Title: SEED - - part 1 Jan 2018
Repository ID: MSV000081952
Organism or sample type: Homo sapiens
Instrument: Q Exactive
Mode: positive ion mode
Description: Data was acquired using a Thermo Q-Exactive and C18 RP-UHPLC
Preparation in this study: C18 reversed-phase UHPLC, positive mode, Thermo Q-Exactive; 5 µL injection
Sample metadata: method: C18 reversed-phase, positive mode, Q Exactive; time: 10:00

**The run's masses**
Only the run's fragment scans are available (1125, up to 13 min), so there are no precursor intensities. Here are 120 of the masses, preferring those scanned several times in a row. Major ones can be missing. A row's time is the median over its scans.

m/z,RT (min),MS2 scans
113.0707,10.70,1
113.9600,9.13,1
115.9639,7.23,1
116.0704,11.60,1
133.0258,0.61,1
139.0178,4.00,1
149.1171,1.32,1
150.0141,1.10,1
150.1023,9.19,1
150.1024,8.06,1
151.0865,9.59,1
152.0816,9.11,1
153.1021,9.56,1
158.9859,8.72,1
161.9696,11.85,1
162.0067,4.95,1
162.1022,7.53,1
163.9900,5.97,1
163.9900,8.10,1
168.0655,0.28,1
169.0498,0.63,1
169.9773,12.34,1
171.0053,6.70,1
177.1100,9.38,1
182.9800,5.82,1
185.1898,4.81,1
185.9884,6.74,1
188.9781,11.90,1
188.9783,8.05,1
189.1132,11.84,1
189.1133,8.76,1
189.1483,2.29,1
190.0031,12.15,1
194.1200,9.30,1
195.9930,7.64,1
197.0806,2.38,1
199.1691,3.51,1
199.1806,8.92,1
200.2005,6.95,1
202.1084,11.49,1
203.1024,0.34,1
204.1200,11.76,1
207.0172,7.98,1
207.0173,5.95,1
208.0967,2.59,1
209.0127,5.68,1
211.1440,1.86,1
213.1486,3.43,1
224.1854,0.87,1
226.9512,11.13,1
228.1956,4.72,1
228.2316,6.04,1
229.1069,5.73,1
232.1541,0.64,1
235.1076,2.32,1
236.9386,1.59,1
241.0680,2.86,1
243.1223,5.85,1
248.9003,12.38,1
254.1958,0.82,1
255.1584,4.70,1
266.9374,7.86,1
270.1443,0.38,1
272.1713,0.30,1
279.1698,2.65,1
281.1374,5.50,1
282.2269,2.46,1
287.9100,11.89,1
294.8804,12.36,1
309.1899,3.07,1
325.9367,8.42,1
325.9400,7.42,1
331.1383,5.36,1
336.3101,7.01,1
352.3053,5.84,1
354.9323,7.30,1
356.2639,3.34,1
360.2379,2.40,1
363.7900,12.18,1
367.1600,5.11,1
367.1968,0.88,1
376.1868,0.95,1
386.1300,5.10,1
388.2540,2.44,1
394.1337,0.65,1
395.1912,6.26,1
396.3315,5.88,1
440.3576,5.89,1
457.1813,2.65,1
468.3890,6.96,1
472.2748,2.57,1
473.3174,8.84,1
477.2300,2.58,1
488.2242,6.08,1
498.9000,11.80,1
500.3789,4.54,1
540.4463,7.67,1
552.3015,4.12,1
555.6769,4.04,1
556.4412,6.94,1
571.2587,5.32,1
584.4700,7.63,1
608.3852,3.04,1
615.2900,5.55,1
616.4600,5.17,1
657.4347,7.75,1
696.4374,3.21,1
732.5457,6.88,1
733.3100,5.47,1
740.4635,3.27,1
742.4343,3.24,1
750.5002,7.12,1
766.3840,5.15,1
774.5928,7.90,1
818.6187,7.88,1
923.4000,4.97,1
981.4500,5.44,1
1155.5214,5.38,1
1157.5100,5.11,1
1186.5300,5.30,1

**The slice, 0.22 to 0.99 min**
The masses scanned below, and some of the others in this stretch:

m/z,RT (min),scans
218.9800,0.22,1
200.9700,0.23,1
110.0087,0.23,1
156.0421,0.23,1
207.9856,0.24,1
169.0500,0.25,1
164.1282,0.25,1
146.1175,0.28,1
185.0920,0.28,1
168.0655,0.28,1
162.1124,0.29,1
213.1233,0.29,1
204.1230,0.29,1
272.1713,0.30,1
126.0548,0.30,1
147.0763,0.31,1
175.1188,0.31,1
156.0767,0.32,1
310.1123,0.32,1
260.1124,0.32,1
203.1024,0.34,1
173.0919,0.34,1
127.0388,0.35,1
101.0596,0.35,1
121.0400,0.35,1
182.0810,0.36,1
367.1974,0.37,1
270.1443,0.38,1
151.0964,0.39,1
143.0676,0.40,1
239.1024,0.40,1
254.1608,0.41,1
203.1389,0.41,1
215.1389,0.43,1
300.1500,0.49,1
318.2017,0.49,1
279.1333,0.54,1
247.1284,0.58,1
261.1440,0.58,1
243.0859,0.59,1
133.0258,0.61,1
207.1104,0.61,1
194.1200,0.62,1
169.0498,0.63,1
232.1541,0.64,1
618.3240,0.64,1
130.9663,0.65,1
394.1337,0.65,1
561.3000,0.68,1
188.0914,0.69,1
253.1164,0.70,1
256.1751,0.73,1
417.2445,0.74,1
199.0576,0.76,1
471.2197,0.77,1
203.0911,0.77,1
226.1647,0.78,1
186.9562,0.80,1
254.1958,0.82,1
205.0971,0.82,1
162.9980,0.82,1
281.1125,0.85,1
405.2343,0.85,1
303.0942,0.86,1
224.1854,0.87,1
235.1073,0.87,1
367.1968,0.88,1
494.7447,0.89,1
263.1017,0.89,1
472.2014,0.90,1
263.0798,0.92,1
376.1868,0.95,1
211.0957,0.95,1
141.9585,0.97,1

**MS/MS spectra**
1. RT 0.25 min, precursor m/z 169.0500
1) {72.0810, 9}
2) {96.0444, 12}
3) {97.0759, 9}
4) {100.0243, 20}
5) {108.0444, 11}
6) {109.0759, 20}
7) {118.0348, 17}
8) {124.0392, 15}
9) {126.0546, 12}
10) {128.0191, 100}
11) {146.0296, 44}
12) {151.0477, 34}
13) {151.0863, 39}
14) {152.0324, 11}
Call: Unknown.

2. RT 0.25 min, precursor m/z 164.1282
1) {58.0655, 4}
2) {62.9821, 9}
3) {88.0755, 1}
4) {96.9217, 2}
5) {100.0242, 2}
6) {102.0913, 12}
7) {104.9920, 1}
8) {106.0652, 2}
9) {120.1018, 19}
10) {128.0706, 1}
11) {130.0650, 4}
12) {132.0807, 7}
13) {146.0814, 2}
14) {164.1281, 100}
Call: Tentatively tris(2-hydroxyethyl)-methylazanium, C[N+](CCO)(CCO)CCO (C7H18NO3, [M]+). Estimated probability 0.65.
Chance of each structure for C7H18NO3 [M]+: tris(2-hydroxyethyl)-methylazanium, C[N+](CCO)(CCO)CCO 65%; not listed 35%
Peak formulas, by exact mass: 58.0655 C3H8N+; 88.0755 C4H10NO+ (loss of C3H8O2); 102.0913 C5H12NO+ (loss of C2H6O2); 120.1018 C5H14NO2+ (loss of C2H4O); 164.1281 C7H18NO3+ (precursor)

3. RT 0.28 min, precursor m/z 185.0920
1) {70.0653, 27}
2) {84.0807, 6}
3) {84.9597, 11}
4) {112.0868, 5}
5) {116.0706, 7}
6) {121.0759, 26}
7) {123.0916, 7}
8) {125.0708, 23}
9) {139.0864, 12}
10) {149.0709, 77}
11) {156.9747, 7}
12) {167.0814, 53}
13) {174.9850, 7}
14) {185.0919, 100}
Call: The ion is C8H13N2O3+. Estimated probability 0.99.
Peak formulas, by exact mass: 70.0653 C4H8N+; 84.0807 C5H10N+; 116.0706 C5H10NO2+ (loss of C3H3NO); 121.0759 C7H9N2+ (loss of CH2O2 + H2O); 123.0916 C7H11N2+ (loss of CH2O3); 125.0708 C6H9N2O+ (loss of C2H4O2); 139.0864 C7H11N2O+ (loss of CH2O2); 149.0709 C8H9N2O+ (loss of 2 H2O); 167.0814 C8H11N2O2+ (loss of H2O); 185.0919 C8H13N2O3+ (precursor)

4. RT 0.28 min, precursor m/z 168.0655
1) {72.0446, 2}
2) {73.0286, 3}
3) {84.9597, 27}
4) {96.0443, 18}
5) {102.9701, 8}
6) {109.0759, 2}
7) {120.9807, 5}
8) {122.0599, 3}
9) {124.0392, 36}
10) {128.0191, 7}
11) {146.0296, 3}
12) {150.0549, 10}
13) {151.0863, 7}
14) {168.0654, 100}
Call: The ion is C8H10NO3+. Estimated probability 0.90.
Peak formulas, by exact mass: 72.0446 C3H6NO+ (loss of C5H4O2); 73.0286 C3H5O2+ (loss of C5H5NO); 96.0443 C5H6NO+ (loss of C3H4O2); 122.0599 C7H8NO+ (loss of CH2O2); 124.0392 C6H6NO2+ (loss of C2H4O); 150.0549 C8H8NO2+ (loss of H2O); 168.0654 C8H10NO3+ (precursor)

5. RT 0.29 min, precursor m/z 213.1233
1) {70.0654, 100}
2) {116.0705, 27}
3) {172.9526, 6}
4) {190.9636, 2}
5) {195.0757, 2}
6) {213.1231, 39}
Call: Likely formula C10H16N2O3 ([M+H]+, ion C10H17N2O3+). Estimated probability 0.95.
Chance of each structure for C10H16N2O3 [M+H]+: Pro-Pro, O=C(O)C1CCCN1C(=O)C1CCCN1 56%; not listed 44%
Peak formulas, by exact mass: 70.0654 C4H8N+; 116.0705 C5H10NO2+ (loss of C5H7NO); 213.1231 C10H17N2O3+ (precursor)

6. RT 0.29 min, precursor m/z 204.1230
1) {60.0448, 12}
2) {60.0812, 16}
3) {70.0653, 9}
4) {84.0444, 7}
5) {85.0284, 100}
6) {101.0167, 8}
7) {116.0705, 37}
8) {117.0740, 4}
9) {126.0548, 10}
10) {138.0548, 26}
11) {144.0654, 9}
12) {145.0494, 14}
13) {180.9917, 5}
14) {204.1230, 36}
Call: The ion is C9H18NO4+. Estimated probability 1.00.
Peak formulas, by exact mass: 60.0448 C2H6NO+; 60.0812 C3H10N+; 70.0653 C4H8N+; 84.0444 C4H6NO+; 85.0284 C4H5O2+; 116.0705 C5H10NO2+ (loss of C4H8O2); 126.0548 C6H8NO2+; 138.0548 C7H8NO2+; 144.0654 C6H10NO3+ (loss of C3H8O); 145.0494 C6H9O4+ (loss of C3H9N); 204.1230 C9H18NO4+ (precursor)

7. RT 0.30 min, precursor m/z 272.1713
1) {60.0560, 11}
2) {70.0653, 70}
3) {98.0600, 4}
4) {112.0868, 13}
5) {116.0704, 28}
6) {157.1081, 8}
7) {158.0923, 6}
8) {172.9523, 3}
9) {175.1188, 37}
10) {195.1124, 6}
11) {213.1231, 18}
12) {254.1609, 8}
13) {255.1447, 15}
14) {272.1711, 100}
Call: Likely formula C11H21N5O3 ([M+H]+, ion C11H22N5O3+). Estimated probability 0.96. Likely class: Carboxylic acids and derivatives.
Chance of each structure for C11H21N5O3 [M+H]+: NC(N)=NCCCC(N)C(=O)N1CCCC1C(=O)O 40%; Prolylarginine, N=C(N)NCCCC(NC(=O)C1CCCN1)C(=O)O 7%; not listed 53%
Peak formulas, by exact mass: 70.0653 C4H8N+; 98.0600 C5H8NO+; 112.0868 C5H10N3+; 116.0704 C5H10NO2+; 157.1081 C6H13N4O+; 158.0923 C6H12N3O2+; 175.1188 C6H15N4O2+ (loss of C5H7NO); 195.1124 C10H15N2O2+ (loss of CH7N3O); 213.1231 C10H17N2O3+ (loss of CH5N3); 254.1609 C11H20N5O2+ (loss of H2O); 255.1447 C11H19N4O3+ (loss of NH3); 272.1711 C11H22N5O3+ (precursor)

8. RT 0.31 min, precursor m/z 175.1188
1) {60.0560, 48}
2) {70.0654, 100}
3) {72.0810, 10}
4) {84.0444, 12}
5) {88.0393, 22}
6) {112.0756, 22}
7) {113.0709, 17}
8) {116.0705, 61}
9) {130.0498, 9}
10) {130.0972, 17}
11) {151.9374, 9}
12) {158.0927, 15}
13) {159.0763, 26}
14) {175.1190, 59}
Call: C6H14N4O2, [M+H]+: Arginine or an isomer (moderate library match). NC(CCCNC(=N)N)C(=O)O.
Peak formulas, by exact mass: 70.0654 C4H8N+; 72.0810 C4H10N+; 113.0709 C5H9N2O+ (loss of CH6N2O); 116.0705 C5H10NO2+ (loss of CH5N3); 130.0972 C5H12N3O+ (loss of CH3NO); 158.0927 C6H12N3O2+ (loss of NH3); 175.1190 C6H15N4O2+ (precursor)

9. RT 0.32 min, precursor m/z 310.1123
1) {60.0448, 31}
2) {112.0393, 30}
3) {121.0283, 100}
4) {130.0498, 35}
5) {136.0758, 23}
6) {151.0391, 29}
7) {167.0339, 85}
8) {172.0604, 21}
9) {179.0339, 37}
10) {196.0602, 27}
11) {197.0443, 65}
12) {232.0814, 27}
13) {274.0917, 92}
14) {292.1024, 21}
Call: Neutral formula C11H19NO9 ([M+H]+); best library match N-acetylneuraminate, SMILES CC(=O)NC1C(O)CC(O)(C(=O)O)OC1C(O)C(O)CO. Ambiguous: Aceneuramic acid (CC(=O)NC(C(O)CC(=O)C(=O)O)C(O)C(O)C(O)CO) fits too.
Peak formulas, by exact mass: 60.0448 C2H6NO+; 112.0393 C5H6NO2+; 121.0283 C7H5O2+; 130.0498 C5H8NO3+; 151.0391 C8H7O3+; 167.0339 C8H7O4+; 172.0604 C7H10NO4+; 179.0339 C9H7O4+; 196.0602 C9H10NO4+; 197.0443 C9H9O5+; 232.0814 C9H14NO6+ (loss of C2H6O3); 274.0917 C11H16NO7+ (loss of 2 H2O); 292.1024 C11H18NO8+ (loss of H2O)

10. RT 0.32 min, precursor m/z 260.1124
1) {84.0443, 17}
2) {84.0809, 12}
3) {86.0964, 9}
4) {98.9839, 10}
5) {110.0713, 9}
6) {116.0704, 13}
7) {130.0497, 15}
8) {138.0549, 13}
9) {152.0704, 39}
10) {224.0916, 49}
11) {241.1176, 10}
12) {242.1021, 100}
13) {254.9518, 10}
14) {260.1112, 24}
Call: Likely formula C11H17NO6 ([M+H]+, ion C11H18NO6+). Estimated probability 0.88.
Peak formulas, by exact mass: 84.0443 C4H6NO+; 84.0809 C5H10N+; 86.0964 C5H12N+; 116.0704 C5H10NO2+; 130.0497 C5H8NO3+; 138.0549 C7H8NO2+; 152.0704 C8H10NO2+; 224.0916 C11H14NO4+ (loss of 2 H2O); 242.1021 C11H16NO5+ (loss of H2O); 260.1112 C11H18NO6+ (precursor)

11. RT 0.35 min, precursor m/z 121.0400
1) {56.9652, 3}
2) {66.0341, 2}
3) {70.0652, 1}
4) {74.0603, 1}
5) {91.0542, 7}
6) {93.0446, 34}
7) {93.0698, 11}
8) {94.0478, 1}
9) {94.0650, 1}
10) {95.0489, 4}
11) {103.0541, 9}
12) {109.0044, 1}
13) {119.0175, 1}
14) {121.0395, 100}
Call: The ion is C6H5N2O+. Estimated probability 0.99.
Peak formulas, by exact mass: 66.0341 C4H4N+ (loss of C2HNO); 93.0446 C5H5N2+ (loss of CO); 121.0395 C6H5N2O+ (precursor)

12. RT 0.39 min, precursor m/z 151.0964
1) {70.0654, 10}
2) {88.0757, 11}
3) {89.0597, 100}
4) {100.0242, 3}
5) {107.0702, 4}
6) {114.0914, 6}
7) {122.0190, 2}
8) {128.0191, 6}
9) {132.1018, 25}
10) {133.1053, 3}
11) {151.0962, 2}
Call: Likely formula C6H14O4 ([M+H]+, ion C6H15O4+). Estimated probability 0.95.
Chance of each structure for C6H14O4 [M+H]+: Triethylene glycol, OCCOCCOCCO 52%; not listed 48%
Peak formulas, by exact mass: 89.0597 C4H9O2+ (loss of C2H6O2); 151.0962 C6H15O4+ (precursor)

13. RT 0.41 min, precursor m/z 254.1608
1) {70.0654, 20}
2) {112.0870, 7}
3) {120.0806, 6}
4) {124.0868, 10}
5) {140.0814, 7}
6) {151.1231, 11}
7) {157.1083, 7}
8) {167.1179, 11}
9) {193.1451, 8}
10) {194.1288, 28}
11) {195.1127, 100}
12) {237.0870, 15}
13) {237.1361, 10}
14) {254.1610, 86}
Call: The ion is C11H20N5O2+. Estimated probability 1.00.
Peak formulas, by exact mass: 70.0654 C4H8N+; 112.0870 C5H10N3+; 120.0806 C8H10N+; 124.0868 C6H10N3+; 140.0814 C6H10N3O+; 151.1231 C9H15N2+; 157.1083 C6H13N4O+ (loss of C5H7NO); 167.1179 C9H15N2O+ (loss of C2H5N3O); 193.1451 C10H17N4+ (loss of CH3NO2); 194.1288 C10H16N3O+ (loss of CH4N2O); 195.1127 C10H15N2O2+ (loss of CH5N3); 254.1610 C11H20N5O2+ (precursor)

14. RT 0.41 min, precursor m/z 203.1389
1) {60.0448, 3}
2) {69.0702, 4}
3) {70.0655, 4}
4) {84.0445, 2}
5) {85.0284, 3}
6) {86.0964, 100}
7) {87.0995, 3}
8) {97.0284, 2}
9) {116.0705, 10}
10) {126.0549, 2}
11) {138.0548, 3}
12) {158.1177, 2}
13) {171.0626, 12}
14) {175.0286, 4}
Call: Likely formula C9H18N2O3 ([M+H]+, ion C9H19N2O3+). Estimated probability 0.93.
Chance of each structure for C9H18N2O3 [M+H]+: Ala-Ile, CCC(C)C(NC(=O)C(C)N)C(=O)O 23%; Ala-Leu, CC(C)CC(NC(=O)C(C)N)C(=O)O 4%; not listed 73%
Peak formulas, by exact mass: 70.0655 C4H8N+; 86.0964 C5H12N+; 116.0705 C5H10NO2+ (loss of C4H9NO)

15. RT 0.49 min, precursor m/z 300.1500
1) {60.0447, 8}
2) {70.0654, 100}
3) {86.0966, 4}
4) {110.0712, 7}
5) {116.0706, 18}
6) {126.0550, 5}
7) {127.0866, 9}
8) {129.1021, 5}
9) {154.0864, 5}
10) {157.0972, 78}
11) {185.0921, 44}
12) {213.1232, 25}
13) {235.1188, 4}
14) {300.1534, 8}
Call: Small ions: 157.0972 C7H13N2O2+, 127.0866 C6H11N2O+, 70.0654 C4H8N+, 60.0447 C2H6NO+.

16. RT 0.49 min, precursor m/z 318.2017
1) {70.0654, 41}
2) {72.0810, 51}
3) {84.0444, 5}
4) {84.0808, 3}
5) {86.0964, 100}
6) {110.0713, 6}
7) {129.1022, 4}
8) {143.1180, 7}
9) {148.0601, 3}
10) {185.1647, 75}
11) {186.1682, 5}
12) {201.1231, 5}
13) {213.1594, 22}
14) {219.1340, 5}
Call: Likely formula C14H27N3O5 ([M+H]+, ion C14H28N3O5+). Estimated probability 0.98.
Chance of each structure for C14H27N3O5 [M+H]+: Val-Ile-Ser, CCC(C)C(NC(=O)C(N)C(C)C)C(=O)NC(CO)C(=O)O 13%; Val-Leu-Ser, CC(C)CC(NC(=O)C(N)C(C)C)C(=O)NC(CO)C(=O)O 6%; Ile-Val-Ser, CCC(C)C(N)C(=O)NC(C(=O)NC(CO)C(=O)O)C(C)C 6%; Leu-Val-Ser, CC(C)CC(N)C(=O)NC(C(=O)NC(CO)C(=O)O)C(C)C 3%; not listed 72%
Peak formulas, by exact mass: 70.0654 C4H8N+; 72.0810 C4H10N+; 84.0444 C4H6NO+; 86.0964 C5H12N+; 110.0713 C5H8N3+; 143.1180 C7H15N2O+; 185.1647 C10H21N2O+; 201.1231 C9H17N2O3+; 213.1594 C11H21N2O2+; 219.1340 C9H19N2O4+ (loss of C5H9NO)

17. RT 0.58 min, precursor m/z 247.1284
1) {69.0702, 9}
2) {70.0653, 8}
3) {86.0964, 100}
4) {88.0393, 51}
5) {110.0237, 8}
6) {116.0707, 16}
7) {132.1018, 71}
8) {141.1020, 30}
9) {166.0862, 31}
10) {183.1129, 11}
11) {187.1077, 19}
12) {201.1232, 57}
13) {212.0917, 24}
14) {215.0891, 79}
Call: Likely formula C10H18N2O5 ([M+H]+, ion C10H19N2O5+). Estimated probability 1.00.
Chance of each structure for C10H18N2O5 [M+H]+: Asp-Ile, CCC(C)C(NC(=O)C(N)CC(=O)O)C(=O)O 16%; aspartylleucine, CC(C)CC(NC(=O)C(N)CC(=O)O)C(=O)O 10%; not listed 74%
Peak formulas, by exact mass: 69.0702 C5H9+; 70.0653 C4H8N+; 86.0964 C5H12N+; 88.0393 C3H6NO2+; 110.0237 C5H4NO2+; 116.0707 C5H10NO2+; 132.1018 C6H14NO2+; 141.1020 C7H13N2O+; 166.0862 C9H12NO2+; 183.1129 C9H15N2O2+ (loss of CH2O2 + H2O); 187.1077 C8H15N2O3+ (loss of C2H4O2); 201.1232 C9H17N2O3+ (loss of CH2O2); 212.0917 C10H14NO4+ (loss of H2O + NH3)

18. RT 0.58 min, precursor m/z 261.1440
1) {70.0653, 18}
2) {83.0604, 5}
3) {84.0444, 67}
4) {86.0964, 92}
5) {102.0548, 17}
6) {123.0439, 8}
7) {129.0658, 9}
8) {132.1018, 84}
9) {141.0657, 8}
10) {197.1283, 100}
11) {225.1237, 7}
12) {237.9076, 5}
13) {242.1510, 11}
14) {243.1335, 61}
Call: Likely formula C11H20N2O5 ([M+H]+, ion C11H21N2O5+). Estimated probability 0.97. Likely class: Carboxylic acids and derivatives.
Chance of each structure for C11H20N2O5 [M+H]+: glutamylisoleucine, CCC(C)C(NC(=O)C(N)CCC(=O)O)C(=O)O 43%; Glu-Leu, CC(C)CC(NC(=O)C(N)CCC(=O)O)C(=O)O 3%; gamma-Glu-Ile, CCC(C)C(NC(=O)CCC(N)C(=O)O)C(=O)O 3%; not listed 51%
Peak formulas, by exact mass: 70.0653 C4H8N+; 83.0604 C4H7N2+; 84.0444 C4H6NO+; 86.0964 C5H12N+; 102.0548 C4H8NO2+; 123.0439 C7H7O2+; 129.0658 C5H9N2O2+; 132.1018 C6H14NO2+; 141.0657 C6H9N2O2+; 197.1283 C10H17N2O2+ (loss of CH2O2 + H2O); 225.1237 C11H17N2O3+ (loss of 2 H2O); 243.1335 C11H19N2O4+ (loss of H2O)

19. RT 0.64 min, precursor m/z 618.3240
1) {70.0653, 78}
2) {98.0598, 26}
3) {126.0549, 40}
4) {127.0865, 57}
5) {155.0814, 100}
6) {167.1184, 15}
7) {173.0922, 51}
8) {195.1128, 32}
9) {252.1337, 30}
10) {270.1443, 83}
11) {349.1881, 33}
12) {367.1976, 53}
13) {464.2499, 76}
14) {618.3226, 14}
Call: Likely formula C29H43N7O8 ([M+H]+, ion C29H44N7O8+). Estimated probability 0.98. Likely class: Polypeptides.
Chance of each structure for C29H43N7O8 [M+H]+: NCC(=O)N1CCCC1C(=O)N1CCCC1C(=O)N1CCCC1C(=O)N1CCCC1C(=O)N1CCCC1C(=O)NCC(=O)O (in silico) 20%; not listed 80%
Peak formulas, by exact mass: 70.0653 C4H8N+; 98.0598 C5H8NO+; 126.0549 C6H8NO2+; 127.0865 C6H11N2O+; 155.0814 C7H11N2O2+; 167.1184 C9H15N2O+; 173.0922 C7H13N2O3+; 195.1128 C10H15N2O2+; 252.1337 C12H18N3O3+; 270.1443 C12H20N3O4+; 349.1881 C17H25N4O4+; 367.1976 C17H27N4O5+; 464.2499 C22H34N5O6+; 618.3226 C29H44N7O8+ (precursor)

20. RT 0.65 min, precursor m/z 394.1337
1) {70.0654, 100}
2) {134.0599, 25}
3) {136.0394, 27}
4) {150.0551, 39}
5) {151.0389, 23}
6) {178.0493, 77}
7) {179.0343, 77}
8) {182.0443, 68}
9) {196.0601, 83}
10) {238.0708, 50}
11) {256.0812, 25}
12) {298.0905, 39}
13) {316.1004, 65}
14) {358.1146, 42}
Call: The ion is C15H24NO11+. Estimated probability 1.00.
Peak formulas, by exact mass: 70.0654 C4H8N+; 134.0599 C8H8NO+; 136.0394 C7H6NO2+; 150.0551 C8H8NO2+; 151.0389 C8H7O3+; 178.0493 C9H8NO3+; 179.0343 C9H7O4+; 182.0443 C8H8NO4+; 196.0601 C9H10NO4+; 256.0812 C11H14NO6+; 298.0905 C13H16NO7+; 358.1146 C15H20NO9+ (loss of 2 H2O)

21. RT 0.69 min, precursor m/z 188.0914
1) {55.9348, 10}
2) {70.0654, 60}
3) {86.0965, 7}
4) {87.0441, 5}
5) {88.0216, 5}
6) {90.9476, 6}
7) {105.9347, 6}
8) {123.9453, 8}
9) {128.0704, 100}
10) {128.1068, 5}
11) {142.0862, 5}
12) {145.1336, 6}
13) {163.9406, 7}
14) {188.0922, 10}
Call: Likely formula C8H13NO4 ([M+H]+, ion C8H14NO4+). Estimated probability 0.91. Likely class: Carboxylic acids and derivatives.
Chance of each structure for C8H13NO4 [M+H]+: methyl 1-(2-hydroxyacetyl)pyrrolidine-2-carboxylate, COC(=O)C1CCCN1C(=O)CO 14%; not listed 86%
Peak formulas, by exact mass: 70.0654 C4H8N+; 86.0965 C5H12N+; 87.0441 C4H7O2+; 128.0704 C6H10NO2+ (loss of C2H4O2); 142.0862 C7H12NO2+ (loss of CH2O2); 188.0922 C8H14NO4+ (precursor)

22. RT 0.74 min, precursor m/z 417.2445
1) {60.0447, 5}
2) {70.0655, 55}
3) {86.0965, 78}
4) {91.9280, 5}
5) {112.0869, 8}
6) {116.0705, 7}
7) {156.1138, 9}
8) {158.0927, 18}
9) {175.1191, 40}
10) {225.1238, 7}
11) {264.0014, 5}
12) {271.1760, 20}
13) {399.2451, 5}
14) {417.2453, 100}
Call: Likely formula C17H32N6O6 ([M+H]+, ion C17H33N6O6+). Estimated probability 0.97.
Peak formulas, by exact mass: 60.0447 C2H6NO+; 70.0655 C4H8N+; 86.0965 C5H12N+; 112.0869 C5H10N3+; 116.0705 C5H10NO2+; 156.1138 C7H14N3O+; 158.0927 C6H12N3O2+; 175.1191 C6H15N4O2+; 225.1238 C11H17N2O3+; 271.1760 C12H23N4O3+; 417.2453 C17H33N6O6+ (precursor)

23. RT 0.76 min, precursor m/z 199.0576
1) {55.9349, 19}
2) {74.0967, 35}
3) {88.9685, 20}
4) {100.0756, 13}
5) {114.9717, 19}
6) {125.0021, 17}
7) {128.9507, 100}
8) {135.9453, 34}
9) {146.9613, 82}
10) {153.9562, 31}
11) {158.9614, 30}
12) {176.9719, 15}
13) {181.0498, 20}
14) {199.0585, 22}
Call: No annotation.

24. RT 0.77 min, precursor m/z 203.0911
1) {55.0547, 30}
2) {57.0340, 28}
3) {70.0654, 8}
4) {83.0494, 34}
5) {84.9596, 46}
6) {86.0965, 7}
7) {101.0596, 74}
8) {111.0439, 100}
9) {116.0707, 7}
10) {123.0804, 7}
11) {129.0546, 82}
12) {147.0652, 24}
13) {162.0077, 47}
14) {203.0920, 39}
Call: The ion is C9H15O5+. Estimated probability 1.00.
Chance of each structure for C9H16O6 [M+H-H2O]+: 6-(2,3-dihydroxypropoxy)-6-oxohexanoic acid, O=C(O)CCCCC(=O)OCC(O)CO 9%; O=C(O)CCCCC(=O)OCCC(O)O (in silico) 4%; not listed 87%
Peak formulas, by exact mass: 55.0547 C4H7+; 57.0340 C3H5O+; 83.0494 C5H7O+; 101.0596 C5H9O2+; 111.0439 C6H7O2+ (loss of C3H8O3); 123.0804 C8H11O+ (loss of CH4O4); 129.0546 C6H9O3+ (loss of C3H6O2); 147.0652 C6H11O4+ (loss of C3H4O); 203.0920 C9H15O5+ (precursor)

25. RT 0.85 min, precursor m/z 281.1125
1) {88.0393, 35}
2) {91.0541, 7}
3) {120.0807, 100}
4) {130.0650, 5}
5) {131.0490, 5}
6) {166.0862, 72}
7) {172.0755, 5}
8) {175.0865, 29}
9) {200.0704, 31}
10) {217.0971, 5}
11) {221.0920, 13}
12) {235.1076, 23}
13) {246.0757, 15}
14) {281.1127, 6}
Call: Neutral formula C13H16N2O5 ([M+H]+); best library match Asp-Phe, SMILES NC(CC(=O)O)C(=O)NC(Cc1ccccc1)C(=O)O.
Peak formulas, by exact mass: 88.0393 C3H6NO2+; 91.0541 C7H7+ benzyl/tropylium; 120.0807 C8H10N+ phenylalanine immonium; 130.0650 C9H8N+; 131.0490 C9H7O+; 166.0862 C9H12NO2+ (piece *NC(Cc1ccccc1)C(=O)O); 172.0755 C11H10NO+; 175.0865 C10H11N2O+; 200.0704 C12H10NO2+; 217.0971 C12H13N2O2+ (loss of CH2O2 + H2O); 221.0920 C11H13N2O3+ (piece *C(N)C(=O)NC(Cc1ccccc1)C(=O)O); 235.1076 C12H15N2O3+ (loss of CH2O2); 246.0757 C13H12NO4+ (loss of H2O + NH3); 281.1127 C13H17N2O5+ (precursor)

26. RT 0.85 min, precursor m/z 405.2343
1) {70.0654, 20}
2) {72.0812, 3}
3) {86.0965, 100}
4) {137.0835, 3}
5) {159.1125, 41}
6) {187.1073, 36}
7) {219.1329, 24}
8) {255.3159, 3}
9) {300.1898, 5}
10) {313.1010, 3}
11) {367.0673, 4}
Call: Likely formula C17H32N4O7 ([M+H]+, ion C17H33N4O7+). Estimated probability 0.99.
Chance of each structure for C17H32N4O7 [M+H]+: CC(C)CC(NC(=O)C(NC(=O)C(N)CO)C(C)C)C(=O)NC(CO)C(=O)O 44%; CCC(C)C(NC(=O)C(NC(=O)C(N)CO)C(C)C)C(=O)NC(CO)C(=O)O (in silico) 4%; not listed 52%
Peak formulas, by exact mass: 70.0654 C4H8N+; 86.0965 C5H12N+; 159.1125 C7H15N2O2+; 187.1073 C8H15N2O3+; 219.1329 C9H19N2O4+

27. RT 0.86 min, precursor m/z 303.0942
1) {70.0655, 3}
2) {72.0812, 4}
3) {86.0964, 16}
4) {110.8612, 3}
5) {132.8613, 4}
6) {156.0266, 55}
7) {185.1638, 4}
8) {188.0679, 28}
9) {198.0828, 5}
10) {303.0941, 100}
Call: Comes out with scan 25, and together they fit one molecule, C13H16N2O5, as [M+H]+ there and [M+Na]+ here. The ion is then C13H16N2NaO5+.
Peak formulas, by exact mass: 70.0655 C4H8N+; 72.0812 C4H10N+; 86.0964 C5H12N+; 156.0266 C4H7NNaO4+; 188.0679 C9H11NNaO2+; 303.0941 C13H16N2NaO5+ (precursor)

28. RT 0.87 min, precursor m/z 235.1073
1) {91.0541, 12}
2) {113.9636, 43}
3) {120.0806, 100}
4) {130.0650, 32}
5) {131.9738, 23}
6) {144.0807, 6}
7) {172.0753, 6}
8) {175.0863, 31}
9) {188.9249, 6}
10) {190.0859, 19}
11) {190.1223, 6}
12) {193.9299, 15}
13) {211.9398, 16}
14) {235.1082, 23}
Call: The ion is C12H15N2O3+. Estimated probability 0.99.
Chance of each structure for C12H14N2O3 [M+H]+: 2-benzyl-6-oxo-1,3-diazinane-4-carboxylic acid, O=C1CC(C(=O)O)NC(Cc2ccccc2)N1 7%; O=C(O)CC1NCC(c2ccccc2)NC1=O (in silico) 5%; not listed 88%
Peak formulas, by exact mass: 91.0541 C7H7+; 120.0806 C8H10N+; 130.0650 C9H8N+; 144.0807 C10H10N+ (loss of C2H5NO3); 172.0753 C11H10NO+ (loss of CH5NO2); 175.0863 C10H11N2O+ (loss of C2H4O2); 190.0859 C11H12NO2+ (loss of CH3NO); 235.1082 C12H15N2O3+ (precursor)

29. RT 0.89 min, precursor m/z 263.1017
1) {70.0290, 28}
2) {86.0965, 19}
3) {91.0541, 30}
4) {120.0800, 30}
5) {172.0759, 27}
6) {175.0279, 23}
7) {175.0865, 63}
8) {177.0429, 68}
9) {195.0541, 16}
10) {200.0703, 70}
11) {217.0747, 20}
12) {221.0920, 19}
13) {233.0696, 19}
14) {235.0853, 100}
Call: Appears at about the same time as scan 25, and the two masses fit one molecule, C13H16N2O5, as [M+H]+ there and [M+H-H2O]+ here. The ion is then C13H15N2O4+.
Peak formulas, by exact mass: 70.0290 C3H4NO+; 91.0541 C7H7+; 120.0800 C8H10N+; 172.0759 C11H10NO+ (loss of C2H5NO3); 175.0865 C10H11N2O+ (loss of C3H4O3); 177.0429 C9H7NO3+•; 200.0703 C12H10NO2+ (loss of CH5NO2); 221.0920 C11H13N2O3+ (loss of C2H2O)

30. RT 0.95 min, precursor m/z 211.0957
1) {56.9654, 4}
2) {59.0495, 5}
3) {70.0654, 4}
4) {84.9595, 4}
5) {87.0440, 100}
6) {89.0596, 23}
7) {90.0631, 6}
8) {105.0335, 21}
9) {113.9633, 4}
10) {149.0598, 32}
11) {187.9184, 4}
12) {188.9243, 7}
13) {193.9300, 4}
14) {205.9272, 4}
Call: The ion is C11H15O4+. Estimated probability 0.97.
Peak formulas, by exact mass: 59.0495 C3H7O+; 87.0440 C4H7O2+; 89.0596 C4H9O2+; 105.0335 C7H5O+; 149.0598 C9H9O2+ (loss of C2H6O2)

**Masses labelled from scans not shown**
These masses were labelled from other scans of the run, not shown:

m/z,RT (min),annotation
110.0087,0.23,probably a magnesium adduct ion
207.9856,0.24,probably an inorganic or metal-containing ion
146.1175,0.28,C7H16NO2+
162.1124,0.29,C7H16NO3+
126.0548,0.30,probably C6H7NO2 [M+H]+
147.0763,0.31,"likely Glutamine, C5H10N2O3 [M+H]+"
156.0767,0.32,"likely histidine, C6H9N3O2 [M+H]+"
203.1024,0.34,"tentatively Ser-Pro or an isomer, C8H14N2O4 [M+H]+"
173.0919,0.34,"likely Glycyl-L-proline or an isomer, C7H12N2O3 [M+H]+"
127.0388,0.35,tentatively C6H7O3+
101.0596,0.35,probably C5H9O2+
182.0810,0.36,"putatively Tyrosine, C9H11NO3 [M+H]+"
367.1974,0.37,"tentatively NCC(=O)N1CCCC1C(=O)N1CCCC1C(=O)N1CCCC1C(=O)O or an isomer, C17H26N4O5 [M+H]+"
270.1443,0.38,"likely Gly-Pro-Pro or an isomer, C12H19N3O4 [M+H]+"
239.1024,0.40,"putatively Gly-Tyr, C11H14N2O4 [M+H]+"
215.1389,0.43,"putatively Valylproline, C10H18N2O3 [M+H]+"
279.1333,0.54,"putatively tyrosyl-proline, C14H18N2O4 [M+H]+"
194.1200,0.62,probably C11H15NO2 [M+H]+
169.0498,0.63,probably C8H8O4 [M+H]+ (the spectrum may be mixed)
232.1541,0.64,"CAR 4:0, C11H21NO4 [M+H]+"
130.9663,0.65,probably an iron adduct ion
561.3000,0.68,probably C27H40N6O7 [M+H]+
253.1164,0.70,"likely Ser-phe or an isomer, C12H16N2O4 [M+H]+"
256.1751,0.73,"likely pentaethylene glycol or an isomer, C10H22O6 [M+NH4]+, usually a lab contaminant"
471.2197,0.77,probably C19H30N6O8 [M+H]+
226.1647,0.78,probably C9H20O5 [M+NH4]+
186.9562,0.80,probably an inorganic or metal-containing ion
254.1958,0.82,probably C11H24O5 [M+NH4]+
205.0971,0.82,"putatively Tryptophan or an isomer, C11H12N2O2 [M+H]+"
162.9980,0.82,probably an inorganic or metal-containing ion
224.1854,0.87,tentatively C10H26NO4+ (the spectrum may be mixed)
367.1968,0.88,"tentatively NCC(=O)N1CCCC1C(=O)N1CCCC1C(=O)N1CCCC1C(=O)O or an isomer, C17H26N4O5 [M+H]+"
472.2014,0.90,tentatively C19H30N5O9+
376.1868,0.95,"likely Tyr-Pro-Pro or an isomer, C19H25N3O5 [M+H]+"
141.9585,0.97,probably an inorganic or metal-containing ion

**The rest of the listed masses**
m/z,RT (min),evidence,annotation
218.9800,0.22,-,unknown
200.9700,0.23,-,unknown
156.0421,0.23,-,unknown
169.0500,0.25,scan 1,unknown
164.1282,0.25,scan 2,"tentatively tris(2-hydroxyethyl)-methylazanium, C7H18NO3 [M]+, usually a lab contaminant"
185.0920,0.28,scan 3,C8H13N2O3+
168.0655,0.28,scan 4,C8H10NO3+
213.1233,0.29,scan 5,probably C10H16N2O3 [M+H]+
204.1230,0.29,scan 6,C9H18NO4+
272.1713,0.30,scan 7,probably C11H21N5O3 [M+H]+
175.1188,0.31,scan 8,"tentatively Arginine or an isomer, C6H14N4O2 [M+H]+"
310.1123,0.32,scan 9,"putatively N-acetylneuraminate or an isomer, C11H19NO9 [M+H]+"
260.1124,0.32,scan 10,probably C11H17NO6 [M+H]+
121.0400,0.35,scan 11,C6H5N2O+
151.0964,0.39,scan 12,probably C6H14O4 [M+H]+
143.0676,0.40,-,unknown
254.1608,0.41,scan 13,C11H20N5O2+
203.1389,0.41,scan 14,probably C9H18N2O3 [M+H]+
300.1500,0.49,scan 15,unknown
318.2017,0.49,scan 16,probably C14H27N3O5 [M+H]+
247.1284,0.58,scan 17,probably C10H18N2O5 [M+H]+
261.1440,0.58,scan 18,probably C11H20N2O5 [M+H]+
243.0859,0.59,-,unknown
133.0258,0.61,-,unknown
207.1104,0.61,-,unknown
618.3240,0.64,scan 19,probably C29H43N7O8 [M+H]+
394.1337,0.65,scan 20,C15H24NO11+
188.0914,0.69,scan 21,probably C8H13NO4 [M+H]+
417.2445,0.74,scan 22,probably C17H32N6O6 [M+H]+
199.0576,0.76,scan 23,unknown
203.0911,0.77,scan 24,C9H15O5+
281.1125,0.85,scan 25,"putatively Asp-Phe, C13H16N2O5 [M+H]+"
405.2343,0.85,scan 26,probably C17H32N4O7 [M+H]+
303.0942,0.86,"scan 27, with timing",probably [M+Na]+ of the molecule that gives 281.1125 (putatively Asp-Phe)
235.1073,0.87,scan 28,C12H15N2O3+
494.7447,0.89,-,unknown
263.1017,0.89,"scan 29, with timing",probably [M+H-H2O]+ of the molecule that gives 281.1125 (putatively Asp-Phe)
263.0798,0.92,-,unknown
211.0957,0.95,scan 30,C11H15O4+

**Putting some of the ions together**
- At 0.85 min, 3 masses probably come from one molecule, putatively Asp-Phe (C13H16N2O5): 281.1125 [M+H]+, 303.0942 [M+Na]+ and 263.1017 [M+H-H2O]+.